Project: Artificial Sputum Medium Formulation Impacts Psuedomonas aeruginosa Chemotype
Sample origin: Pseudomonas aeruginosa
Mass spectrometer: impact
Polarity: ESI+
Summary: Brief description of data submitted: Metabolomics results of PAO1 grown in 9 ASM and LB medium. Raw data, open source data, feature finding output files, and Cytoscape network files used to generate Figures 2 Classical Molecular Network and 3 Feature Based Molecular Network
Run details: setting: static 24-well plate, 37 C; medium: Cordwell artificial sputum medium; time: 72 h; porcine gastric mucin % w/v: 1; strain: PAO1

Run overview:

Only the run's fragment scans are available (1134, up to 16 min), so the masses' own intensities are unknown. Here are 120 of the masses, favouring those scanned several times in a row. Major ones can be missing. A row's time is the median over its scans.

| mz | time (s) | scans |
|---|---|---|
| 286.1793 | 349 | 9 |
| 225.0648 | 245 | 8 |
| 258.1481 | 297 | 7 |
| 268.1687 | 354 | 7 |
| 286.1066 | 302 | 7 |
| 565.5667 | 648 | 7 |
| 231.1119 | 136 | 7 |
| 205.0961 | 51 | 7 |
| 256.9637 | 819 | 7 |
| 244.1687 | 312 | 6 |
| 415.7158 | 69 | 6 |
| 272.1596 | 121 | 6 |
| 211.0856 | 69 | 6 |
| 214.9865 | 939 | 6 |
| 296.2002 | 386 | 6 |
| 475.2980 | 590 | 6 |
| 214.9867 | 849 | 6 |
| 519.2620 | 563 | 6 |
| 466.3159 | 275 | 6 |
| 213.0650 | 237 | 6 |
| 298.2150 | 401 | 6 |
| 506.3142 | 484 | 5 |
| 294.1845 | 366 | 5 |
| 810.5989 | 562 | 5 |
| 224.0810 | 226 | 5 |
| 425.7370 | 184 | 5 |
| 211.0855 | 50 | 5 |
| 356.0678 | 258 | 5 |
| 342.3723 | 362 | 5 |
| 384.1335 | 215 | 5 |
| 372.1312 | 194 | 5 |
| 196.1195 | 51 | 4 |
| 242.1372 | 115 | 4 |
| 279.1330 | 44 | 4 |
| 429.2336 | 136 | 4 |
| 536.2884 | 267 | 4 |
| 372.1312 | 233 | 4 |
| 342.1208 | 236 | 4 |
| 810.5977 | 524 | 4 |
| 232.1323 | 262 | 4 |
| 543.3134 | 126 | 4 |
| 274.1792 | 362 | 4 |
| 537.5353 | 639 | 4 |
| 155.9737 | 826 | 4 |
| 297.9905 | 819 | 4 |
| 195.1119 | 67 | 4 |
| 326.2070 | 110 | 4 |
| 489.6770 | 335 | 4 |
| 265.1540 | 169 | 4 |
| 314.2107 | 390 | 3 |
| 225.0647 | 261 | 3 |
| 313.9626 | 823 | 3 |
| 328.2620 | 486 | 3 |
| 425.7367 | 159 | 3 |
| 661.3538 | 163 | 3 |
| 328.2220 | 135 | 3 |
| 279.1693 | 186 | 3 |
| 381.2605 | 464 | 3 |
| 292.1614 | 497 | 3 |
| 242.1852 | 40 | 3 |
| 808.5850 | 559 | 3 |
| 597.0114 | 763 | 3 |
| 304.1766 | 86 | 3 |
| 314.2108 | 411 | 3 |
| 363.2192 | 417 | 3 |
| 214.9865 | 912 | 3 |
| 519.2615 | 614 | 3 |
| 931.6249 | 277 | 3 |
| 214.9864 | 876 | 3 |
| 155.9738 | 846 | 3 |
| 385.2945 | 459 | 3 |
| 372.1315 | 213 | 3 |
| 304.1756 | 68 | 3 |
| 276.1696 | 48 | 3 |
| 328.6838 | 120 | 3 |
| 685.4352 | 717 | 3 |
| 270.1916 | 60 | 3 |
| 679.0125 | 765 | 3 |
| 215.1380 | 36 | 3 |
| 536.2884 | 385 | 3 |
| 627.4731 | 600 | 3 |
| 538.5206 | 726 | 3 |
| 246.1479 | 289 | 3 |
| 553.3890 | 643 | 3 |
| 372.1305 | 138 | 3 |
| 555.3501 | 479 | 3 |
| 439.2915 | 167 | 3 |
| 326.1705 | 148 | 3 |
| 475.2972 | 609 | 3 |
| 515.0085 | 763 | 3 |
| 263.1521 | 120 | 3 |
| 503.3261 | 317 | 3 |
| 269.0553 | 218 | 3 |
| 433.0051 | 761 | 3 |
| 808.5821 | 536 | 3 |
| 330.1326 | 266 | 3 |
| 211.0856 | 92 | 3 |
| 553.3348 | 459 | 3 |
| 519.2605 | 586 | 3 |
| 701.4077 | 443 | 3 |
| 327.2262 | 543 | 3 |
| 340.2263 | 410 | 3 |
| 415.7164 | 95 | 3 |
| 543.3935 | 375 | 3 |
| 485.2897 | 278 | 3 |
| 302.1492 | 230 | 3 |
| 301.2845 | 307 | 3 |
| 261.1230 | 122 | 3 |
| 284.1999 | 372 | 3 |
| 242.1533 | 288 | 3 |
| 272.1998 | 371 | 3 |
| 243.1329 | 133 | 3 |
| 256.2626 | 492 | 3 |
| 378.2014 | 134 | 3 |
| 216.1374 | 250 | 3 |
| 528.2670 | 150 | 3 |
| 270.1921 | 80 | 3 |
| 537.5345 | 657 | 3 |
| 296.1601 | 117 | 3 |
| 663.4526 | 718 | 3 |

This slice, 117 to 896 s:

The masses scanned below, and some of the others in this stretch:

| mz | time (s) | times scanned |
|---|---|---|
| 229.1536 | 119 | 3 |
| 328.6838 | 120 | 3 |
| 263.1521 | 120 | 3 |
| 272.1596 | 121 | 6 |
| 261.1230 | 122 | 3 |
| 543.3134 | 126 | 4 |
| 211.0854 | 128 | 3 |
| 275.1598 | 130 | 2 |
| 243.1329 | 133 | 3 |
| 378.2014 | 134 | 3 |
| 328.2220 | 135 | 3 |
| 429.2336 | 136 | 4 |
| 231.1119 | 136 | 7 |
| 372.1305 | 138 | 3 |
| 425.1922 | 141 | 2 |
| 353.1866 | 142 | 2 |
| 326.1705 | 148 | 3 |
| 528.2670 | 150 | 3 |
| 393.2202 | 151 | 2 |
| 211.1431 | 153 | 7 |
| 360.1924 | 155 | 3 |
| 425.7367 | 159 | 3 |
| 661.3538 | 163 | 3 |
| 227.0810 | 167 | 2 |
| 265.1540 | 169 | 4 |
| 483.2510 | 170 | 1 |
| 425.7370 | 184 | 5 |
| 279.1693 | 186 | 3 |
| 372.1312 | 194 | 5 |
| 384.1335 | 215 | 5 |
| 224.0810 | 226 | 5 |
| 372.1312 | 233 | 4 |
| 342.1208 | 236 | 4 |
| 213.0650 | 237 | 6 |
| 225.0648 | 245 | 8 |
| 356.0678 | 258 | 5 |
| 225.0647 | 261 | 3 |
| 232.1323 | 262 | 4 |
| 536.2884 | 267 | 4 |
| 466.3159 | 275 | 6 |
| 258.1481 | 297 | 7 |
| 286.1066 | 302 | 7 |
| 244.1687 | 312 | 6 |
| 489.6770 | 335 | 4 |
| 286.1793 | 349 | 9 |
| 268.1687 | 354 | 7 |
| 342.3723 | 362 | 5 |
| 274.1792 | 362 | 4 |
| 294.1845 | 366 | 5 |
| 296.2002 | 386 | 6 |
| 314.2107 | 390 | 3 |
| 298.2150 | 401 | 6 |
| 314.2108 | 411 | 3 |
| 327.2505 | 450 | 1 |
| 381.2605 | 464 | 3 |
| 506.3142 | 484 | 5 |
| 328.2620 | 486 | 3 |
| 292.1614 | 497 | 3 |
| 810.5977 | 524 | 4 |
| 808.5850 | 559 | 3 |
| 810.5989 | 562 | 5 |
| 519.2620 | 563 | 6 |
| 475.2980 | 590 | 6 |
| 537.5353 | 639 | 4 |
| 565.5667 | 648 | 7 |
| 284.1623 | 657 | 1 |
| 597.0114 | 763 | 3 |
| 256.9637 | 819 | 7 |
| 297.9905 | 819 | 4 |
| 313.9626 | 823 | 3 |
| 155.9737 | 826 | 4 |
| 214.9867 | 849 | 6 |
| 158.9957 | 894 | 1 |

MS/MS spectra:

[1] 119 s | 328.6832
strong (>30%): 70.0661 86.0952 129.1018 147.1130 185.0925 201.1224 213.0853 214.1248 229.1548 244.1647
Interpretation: Low-mass fragments fit 86.0952 C5H12N+. Often a marker: 86.0952 (leucine or isoleucine immonium); isomers are possible.

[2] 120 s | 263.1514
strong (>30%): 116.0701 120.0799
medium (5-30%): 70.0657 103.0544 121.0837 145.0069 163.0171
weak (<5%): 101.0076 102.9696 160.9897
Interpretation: Low-mass fragments fit 120.0799 C8H10N+, 116.0701 C5H10NO2+, 103.0544 C8H7+, 70.0657 C4H8N+. Often a marker: 120.0799 (phenylalanine immonium); isomers are possible.

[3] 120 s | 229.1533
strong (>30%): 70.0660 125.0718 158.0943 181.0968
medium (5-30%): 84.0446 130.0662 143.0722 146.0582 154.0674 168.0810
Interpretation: The ion is C11H21N2O3+. A better scan would help confirm this.

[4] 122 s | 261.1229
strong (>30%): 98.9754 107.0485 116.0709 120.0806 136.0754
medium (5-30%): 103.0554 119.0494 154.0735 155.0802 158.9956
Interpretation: Likely cyclo(tyrosyl-prolyl), O=C1NC(Cc2ccc(O)cc2)C(=O)N2CCCC12 or a close isomer (C14H16N2O3, [M+H]+). (p = 0.84). Class: Carboxylic acids and derivatives.
Peaks: m/z 107.0485 C7H7O+ | m/z 116.0709 C5H10NO2+ | m/z 119.0494 C8H7O+ | m/z 120.0806 C8H10N+ | m/z 136.0754 C8H10NO+ | m/z 154.0735 C7H10N2O2+• | m/z 155.0802 C7H11N2O2+

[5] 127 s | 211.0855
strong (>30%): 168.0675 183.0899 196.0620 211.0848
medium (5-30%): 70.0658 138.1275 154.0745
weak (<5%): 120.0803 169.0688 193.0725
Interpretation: [M+H]+ of C13H10N2O, probably Pyocyanin, C[n+]1c2ccccc2nc2c([O-])cccc21. (p = 0.87). Class: Diazanaphthalenes.
Candidates for C13H10N2O [M+H]+, with the chance of each: Pyocyanin, C[n+]1c2ccccc2nc2c([O-])cccc21, p=87% | not listed, p=13%
Peaks: m/z 168.0675 C11H8N2+• | m/z 183.0899 C12H11N2+ | m/z 196.0620 C12H8N2O+• | m/z 211.0848 C13H11N2O+ precursor

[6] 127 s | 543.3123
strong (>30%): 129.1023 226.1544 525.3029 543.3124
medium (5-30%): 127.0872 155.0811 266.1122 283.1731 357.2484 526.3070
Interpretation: Tentative formulas, best first: C24H43N6O8+ 0.19. Losses from the precursor: H2O to 525.3029. Low-mass fragments fit 155.0811 C7H11N2O2+, 129.1023 C6H13N2O+.

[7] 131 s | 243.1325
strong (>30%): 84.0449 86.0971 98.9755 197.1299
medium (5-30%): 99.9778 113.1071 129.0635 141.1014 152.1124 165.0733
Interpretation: Likely formula C11H18N2O4 ([M+H]+, ion C11H19N2O4+). (p = 0.76). Class: Carboxylic acids and derivatives.
Peaks: m/z 84.0449 C4H6NO+ | m/z 86.0971 C5H12N+ | m/z 113.1071 C6H13N2+ | m/z 141.1014 C7H13N2O+

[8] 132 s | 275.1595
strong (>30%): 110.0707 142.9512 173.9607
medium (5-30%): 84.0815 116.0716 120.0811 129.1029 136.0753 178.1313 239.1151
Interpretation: Losses from the precursor: C6H10O4 to 129.1029. Low-mass fragments fit 120.0811 C8H10N+, 110.0707 C5H8N3+. Often a marker: 120.0811 (phenylalanine immonium), 110.0707 (histidine immonium); isomers are possible.

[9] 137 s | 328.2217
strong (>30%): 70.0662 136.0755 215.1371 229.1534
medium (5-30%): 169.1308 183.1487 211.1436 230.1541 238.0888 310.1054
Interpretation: Tentatively CCC(C)C(NC(=O)C1CCCN1C(=O)C(N)C(C)C)C(=O)O or a related isomer (C16H29N3O4, [M+H]+). (p = 0.52).
Candidates for C16H29N3O4 [M+H]+, with the chance of each: CCC(C)C(NC(=O)C1CCCN1C(=O)C(N)C(C)C)C(=O)O, p=32% | Diprotin B, CC(C)CC(NC(=O)C1CCCN1C(=O)C(N)C(C)C)C(=O)O, p=21% | Ile-Pro-Val, CCC(C)C(N)C(=O)N1CCCC1C(=O)NC(C(=O)O)C(C)C, p=4% | not listed, p=43%
Peaks: m/z 136.0755 C8H10NO+ | m/z 183.1487 C10H19N2O+ | m/z 211.1436 C11H19N2O2+ | m/z 215.1371 C10H19N2O3+ | m/z 229.1534 C11H21N2O3+

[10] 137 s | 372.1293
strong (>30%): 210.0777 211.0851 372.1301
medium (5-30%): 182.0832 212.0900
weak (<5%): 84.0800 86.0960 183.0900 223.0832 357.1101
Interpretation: Losses from the precursor: C6H10O5 to 210.0777.

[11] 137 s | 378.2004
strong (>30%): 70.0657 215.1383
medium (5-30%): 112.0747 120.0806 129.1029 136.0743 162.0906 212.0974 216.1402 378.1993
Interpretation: Tentatively Tyr-Pro-Val, CC(C)C(NC(=O)C1CCCN1C(=O)C(N)Cc1ccc(O)cc1)C(=O)O or a related isomer (C19H27N3O5, [M+H]+). (p = 0.50). Class: Carboxylic acids and derivatives.
Candidates for C19H27N3O5 [M+H]+, with the chance of each: Tyr-Pro-Val, CC(C)C(NC(=O)C1CCCN1C(=O)C(N)Cc1ccc(O)cc1)C(=O)O, p=40% | Pro-Tyr-Val, CC(C)C(NC(=O)C(Cc1ccc(O)cc1)NC(=O)C1CCCN1)C(=O)O, p=6% | not listed, p=54%
Peaks: m/z 70.0657 C4H8N+ | m/z 112.0747 C6H10NO+ | m/z 120.0806 C8H10N+ | m/z 136.0743 C8H10NO+ | m/z 162.0906 C10H12NO+ | m/z 215.1383 C10H19N2O3+ | m/z 378.1993 C19H28N3O5+ precursor

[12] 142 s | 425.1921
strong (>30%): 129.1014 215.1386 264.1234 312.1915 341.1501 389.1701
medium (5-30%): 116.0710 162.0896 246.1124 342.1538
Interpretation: Ion formula probably C20H29N2O8+. (p = 0.72).
Candidates for C20H28N2O8 [M+H]+, with the chance of each: O=C(CNC(Cc1ccccc1)C(=O)N1CCCC1C(=O)O)C(O)C(O)C(O)CO (in silico), p=17% | not listed, p=83%
Peaks: m/z 116.0710 C5H10NO2+ | m/z 129.1014 C6H13N2O+ | m/z 215.1386 C10H19N2O3+ | m/z 246.1124 C14H16NO3+ | m/z 264.1234 C14H18NO4+ | m/z 312.1915 C17H28O5+• | m/z 341.1501 C19H21N2O4+ | m/z 342.1538 C16H24NO7+ | m/z 389.1701 C20H25N2O6+

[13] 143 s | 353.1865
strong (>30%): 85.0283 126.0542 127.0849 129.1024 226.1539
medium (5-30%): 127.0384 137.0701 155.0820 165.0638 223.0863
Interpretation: Low-mass fragments fit 129.1024 C6H13N2O+, 85.0283 C4H5O2+.

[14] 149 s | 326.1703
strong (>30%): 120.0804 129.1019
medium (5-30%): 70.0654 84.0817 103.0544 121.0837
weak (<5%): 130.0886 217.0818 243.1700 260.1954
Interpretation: Tentative formulas, best first: C15H24N3O5+ 0.36. Low-mass fragments fit 129.1019 C6H13N2O+, 120.0804 C8H10N+, 103.0544 C8H7+, 70.0654 C4H8N+. Often a marker: 120.0804 (phenylalanine immonium); isomers are possible.

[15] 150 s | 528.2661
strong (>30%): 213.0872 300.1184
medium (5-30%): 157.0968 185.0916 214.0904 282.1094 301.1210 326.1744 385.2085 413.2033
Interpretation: Likely formula C23H37N5O9 ([M+H]+, ion C23H38N5O9+). (p = 0.79).
Peaks: m/z 157.0968 C7H13N2O2+ | m/z 185.0916 C8H13N2O3+ | m/z 213.0872 C9H13N2O4+ | m/z 300.1184 C12H18N3O6+ | m/z 326.1744 C20H24NO3+

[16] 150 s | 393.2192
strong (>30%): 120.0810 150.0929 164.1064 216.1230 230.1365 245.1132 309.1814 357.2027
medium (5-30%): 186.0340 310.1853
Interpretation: Low-mass fragments fit 164.1064 C10H14NO+, 120.0810 C8H10N+. Often a marker: 120.0810 (phenylalanine immonium); isomers are possible.

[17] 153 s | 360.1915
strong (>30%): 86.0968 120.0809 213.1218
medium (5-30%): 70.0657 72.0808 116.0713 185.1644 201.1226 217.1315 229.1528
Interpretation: Ion formula probably C19H26N3O4+. A better scan would help confirm this. (p = 0.72).
Candidates for C19H25N3O4 [M+H]+, with the chance of each: Phe-Pro-Pro, NC(Cc1ccccc1)C(=O)N1CCCC1C(=O)N1CCCC1C(=O)O, p=25% | Pro-Phe-Pro, O=C(NC(Cc1ccccc1)C(=O)N1CCCC1C(=O)O)C1CCCN1, p=12% | not listed, p=63%
Peaks: m/z 70.0657 C4H8N+ | m/z 72.0808 C4H10N+ | m/z 86.0968 C5H12N+ | m/z 120.0809 C8H10N+ | m/z 185.1644 C10H21N2O+ | m/z 201.1226 C9H17N2O3+ | m/z 213.1218 C10H17N2O3+ | m/z 217.1315 C13H17N2O+ | m/z 229.1528 C11H21N2O3+

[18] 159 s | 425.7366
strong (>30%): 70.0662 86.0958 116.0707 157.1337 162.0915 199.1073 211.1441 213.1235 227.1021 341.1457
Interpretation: Low-mass fragments fit 157.1337 C8H17N2O+, 116.0707 C5H10NO2+, 86.0958 C5H12N+. Often a marker: 86.0958 (leucine or isoleucine immonium); isomers are possible.

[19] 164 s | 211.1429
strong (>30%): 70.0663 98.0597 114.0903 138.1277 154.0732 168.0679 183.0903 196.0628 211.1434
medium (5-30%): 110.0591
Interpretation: The ion is C11H19N2O2+.

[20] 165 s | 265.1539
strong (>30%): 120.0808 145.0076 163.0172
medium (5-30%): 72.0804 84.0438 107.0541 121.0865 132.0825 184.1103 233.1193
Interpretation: Likely formula C14H20N2O3 ([M+H]+, ion C14H21N2O3+). (p = 0.80). Class: Carboxylic acids and derivatives.
Candidates for C14H20N2O3 [M+H]+, with the chance of each: Phenylalanylvaline, CC(C)C(NC(=O)C(N)Cc1ccccc1)C(=O)O, p=15% | not listed, p=85%
Peaks: m/z 72.0804 C4H10N+ | m/z 84.0438 C4H6NO+ | m/z 120.0808 C8H10N+

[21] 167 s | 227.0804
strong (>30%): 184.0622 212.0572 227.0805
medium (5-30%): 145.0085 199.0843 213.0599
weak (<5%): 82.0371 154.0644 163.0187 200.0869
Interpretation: Likely formula C13H10N2O2 ([M+H]+, ion C13H11N2O2+). A better scan would help confirm this. (p = 0.70).
Peaks: m/z 154.0644 C11H8N+ | m/z 184.0622 C11H8N2O+• | m/z 212.0572 C12H8N2O2+• | m/z 227.0805 C13H11N2O2+ precursor

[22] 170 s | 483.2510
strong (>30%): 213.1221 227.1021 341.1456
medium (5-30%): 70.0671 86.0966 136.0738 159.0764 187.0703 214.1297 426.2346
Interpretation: Low-mass fragments fit 86.0966 C5H12N+. Often a marker: 86.0966 (leucine or isoleucine immonium); isomers are possible.

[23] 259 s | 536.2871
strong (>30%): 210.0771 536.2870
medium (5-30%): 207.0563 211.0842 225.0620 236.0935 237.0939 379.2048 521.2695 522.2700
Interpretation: No annotation.

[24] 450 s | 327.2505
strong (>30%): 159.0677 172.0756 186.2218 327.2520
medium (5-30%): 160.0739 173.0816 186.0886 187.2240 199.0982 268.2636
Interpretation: Ion formula probably C22H32NO+. The selected precursor is its M+1 isotope peak. (p = 0.70)

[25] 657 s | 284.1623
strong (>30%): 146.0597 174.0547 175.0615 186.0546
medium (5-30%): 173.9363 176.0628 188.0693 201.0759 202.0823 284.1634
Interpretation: Ion formula probably C18H22NO2+. A better scan would help confirm this. (p = 0.70).
Peaks: m/z 146.0597 C9H8NO+ | m/z 174.0547 C10H8NO2+ | m/z 175.0615 C10H9NO2+• | m/z 186.0546 C11H8NO2+ | m/z 188.0693 C11H10NO2+ | m/z 284.1634 C18H22NO2+ precursor

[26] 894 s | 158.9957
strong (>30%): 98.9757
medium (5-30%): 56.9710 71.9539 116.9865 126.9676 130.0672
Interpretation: Likely inorganic or metal-containing ion. (p = 0.80)

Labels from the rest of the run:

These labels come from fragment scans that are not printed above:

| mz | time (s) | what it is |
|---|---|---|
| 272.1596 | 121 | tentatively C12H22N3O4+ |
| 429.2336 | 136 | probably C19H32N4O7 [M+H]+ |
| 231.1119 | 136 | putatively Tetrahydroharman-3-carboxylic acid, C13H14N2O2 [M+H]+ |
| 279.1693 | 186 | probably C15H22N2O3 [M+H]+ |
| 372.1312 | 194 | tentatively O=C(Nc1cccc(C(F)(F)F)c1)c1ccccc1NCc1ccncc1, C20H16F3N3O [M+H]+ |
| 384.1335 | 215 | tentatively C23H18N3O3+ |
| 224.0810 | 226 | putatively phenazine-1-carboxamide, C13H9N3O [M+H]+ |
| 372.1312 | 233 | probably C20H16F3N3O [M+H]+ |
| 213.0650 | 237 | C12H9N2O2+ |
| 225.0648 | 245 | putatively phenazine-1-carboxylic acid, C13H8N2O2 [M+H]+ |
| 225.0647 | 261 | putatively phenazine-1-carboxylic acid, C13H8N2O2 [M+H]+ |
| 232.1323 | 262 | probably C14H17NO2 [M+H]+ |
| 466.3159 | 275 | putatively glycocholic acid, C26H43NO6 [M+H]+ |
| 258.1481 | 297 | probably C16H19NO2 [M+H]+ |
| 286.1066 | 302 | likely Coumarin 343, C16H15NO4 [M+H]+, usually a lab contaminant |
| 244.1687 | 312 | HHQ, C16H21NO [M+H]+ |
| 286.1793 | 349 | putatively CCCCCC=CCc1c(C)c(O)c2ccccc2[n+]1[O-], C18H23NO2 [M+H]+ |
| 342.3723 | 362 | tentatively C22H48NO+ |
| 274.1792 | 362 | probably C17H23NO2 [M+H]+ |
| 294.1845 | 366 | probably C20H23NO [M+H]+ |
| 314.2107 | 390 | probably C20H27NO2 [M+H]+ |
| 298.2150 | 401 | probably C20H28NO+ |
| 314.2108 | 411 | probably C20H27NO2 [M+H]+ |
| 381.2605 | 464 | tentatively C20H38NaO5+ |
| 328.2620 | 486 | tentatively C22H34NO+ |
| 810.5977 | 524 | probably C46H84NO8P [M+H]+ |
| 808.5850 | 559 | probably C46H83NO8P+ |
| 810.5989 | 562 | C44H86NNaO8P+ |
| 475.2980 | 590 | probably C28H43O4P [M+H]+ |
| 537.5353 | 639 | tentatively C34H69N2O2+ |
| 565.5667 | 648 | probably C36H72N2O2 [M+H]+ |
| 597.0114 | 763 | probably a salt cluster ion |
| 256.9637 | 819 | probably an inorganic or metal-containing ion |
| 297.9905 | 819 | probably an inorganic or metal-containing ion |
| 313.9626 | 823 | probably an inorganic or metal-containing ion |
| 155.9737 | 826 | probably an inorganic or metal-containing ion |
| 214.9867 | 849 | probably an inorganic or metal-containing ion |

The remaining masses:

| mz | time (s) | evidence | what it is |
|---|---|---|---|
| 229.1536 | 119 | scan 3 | probably C11H21N2O3+ |
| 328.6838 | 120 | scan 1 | unassigned |
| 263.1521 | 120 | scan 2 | unassigned |
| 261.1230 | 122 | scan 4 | likely cyclo(tyrosyl-prolyl) or an isomer, C14H16N2O3 [M+H]+ |
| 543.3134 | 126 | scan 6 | unassigned |
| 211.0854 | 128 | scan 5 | likely Pyocyanin, C13H10N2O [M+H]+ |
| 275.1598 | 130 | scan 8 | unassigned |
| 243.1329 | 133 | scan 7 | probably C11H18N2O4 [M+H]+ |
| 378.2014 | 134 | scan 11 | tentatively Tyr-Pro-Val or an isomer, C19H27N3O5 [M+H]+ |
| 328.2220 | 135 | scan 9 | tentatively CCC(C)C(NC(=O)C1CCCN1C(=O)C(N)C(C)C)C(=O)O or an isomer, C16H29N3O4 [M+H]+ |
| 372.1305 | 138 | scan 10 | unassigned |
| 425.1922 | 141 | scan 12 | tentatively C20H29N2O8+ |
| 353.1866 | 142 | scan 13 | unassigned |
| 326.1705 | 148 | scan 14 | unassigned |
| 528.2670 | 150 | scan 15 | probably C23H37N5O9 [M+H]+ |
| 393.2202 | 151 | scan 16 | unassigned |
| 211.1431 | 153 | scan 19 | probably C11H19N2O2+ |
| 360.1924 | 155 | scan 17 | tentatively C19H26N3O4+ |
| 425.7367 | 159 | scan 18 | unassigned |
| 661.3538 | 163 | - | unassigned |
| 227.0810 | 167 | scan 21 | probably C13H10N2O2 [M+H]+ |
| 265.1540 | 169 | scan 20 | probably C14H20N2O3 [M+H]+ |
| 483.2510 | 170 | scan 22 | unassigned |
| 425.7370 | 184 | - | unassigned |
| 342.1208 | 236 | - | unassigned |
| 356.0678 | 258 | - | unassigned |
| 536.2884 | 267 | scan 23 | unassigned |
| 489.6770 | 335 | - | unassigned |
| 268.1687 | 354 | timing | probably [M+H-H2O]+ of the molecule that gives 286.1793 (putatively CCCCCC=CCc1c(C)c(O)c2ccccc2[n+]1[O-]) |
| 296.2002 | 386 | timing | probably [M+H-H2O]+ of the molecule that gives 314.2107 (C20H27NO2) |
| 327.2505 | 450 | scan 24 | perhaps an isotope peak of C22H32NO+ |
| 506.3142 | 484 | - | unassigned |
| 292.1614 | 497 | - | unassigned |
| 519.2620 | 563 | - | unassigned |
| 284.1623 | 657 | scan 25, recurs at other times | tentatively C18H22NO2+ (perhaps background, or a peak's tail) |
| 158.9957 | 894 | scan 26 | probably an inorganic or metal-containing ion |

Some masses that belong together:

- At 349 s, 2 masses probably come from one molecule, putatively CCCCCC=CCc1c(C)c(O)c2ccccc2[n+]1[O-] (C18H23NO2): 286.1793 [M+H]+ and 268.1687 [M+H-H2O]+.
- At 390 s, 2 masses probably come from one molecule, C20H27NO2: 314.2107 [M+H]+ and 296.2002 [M+H-H2O]+.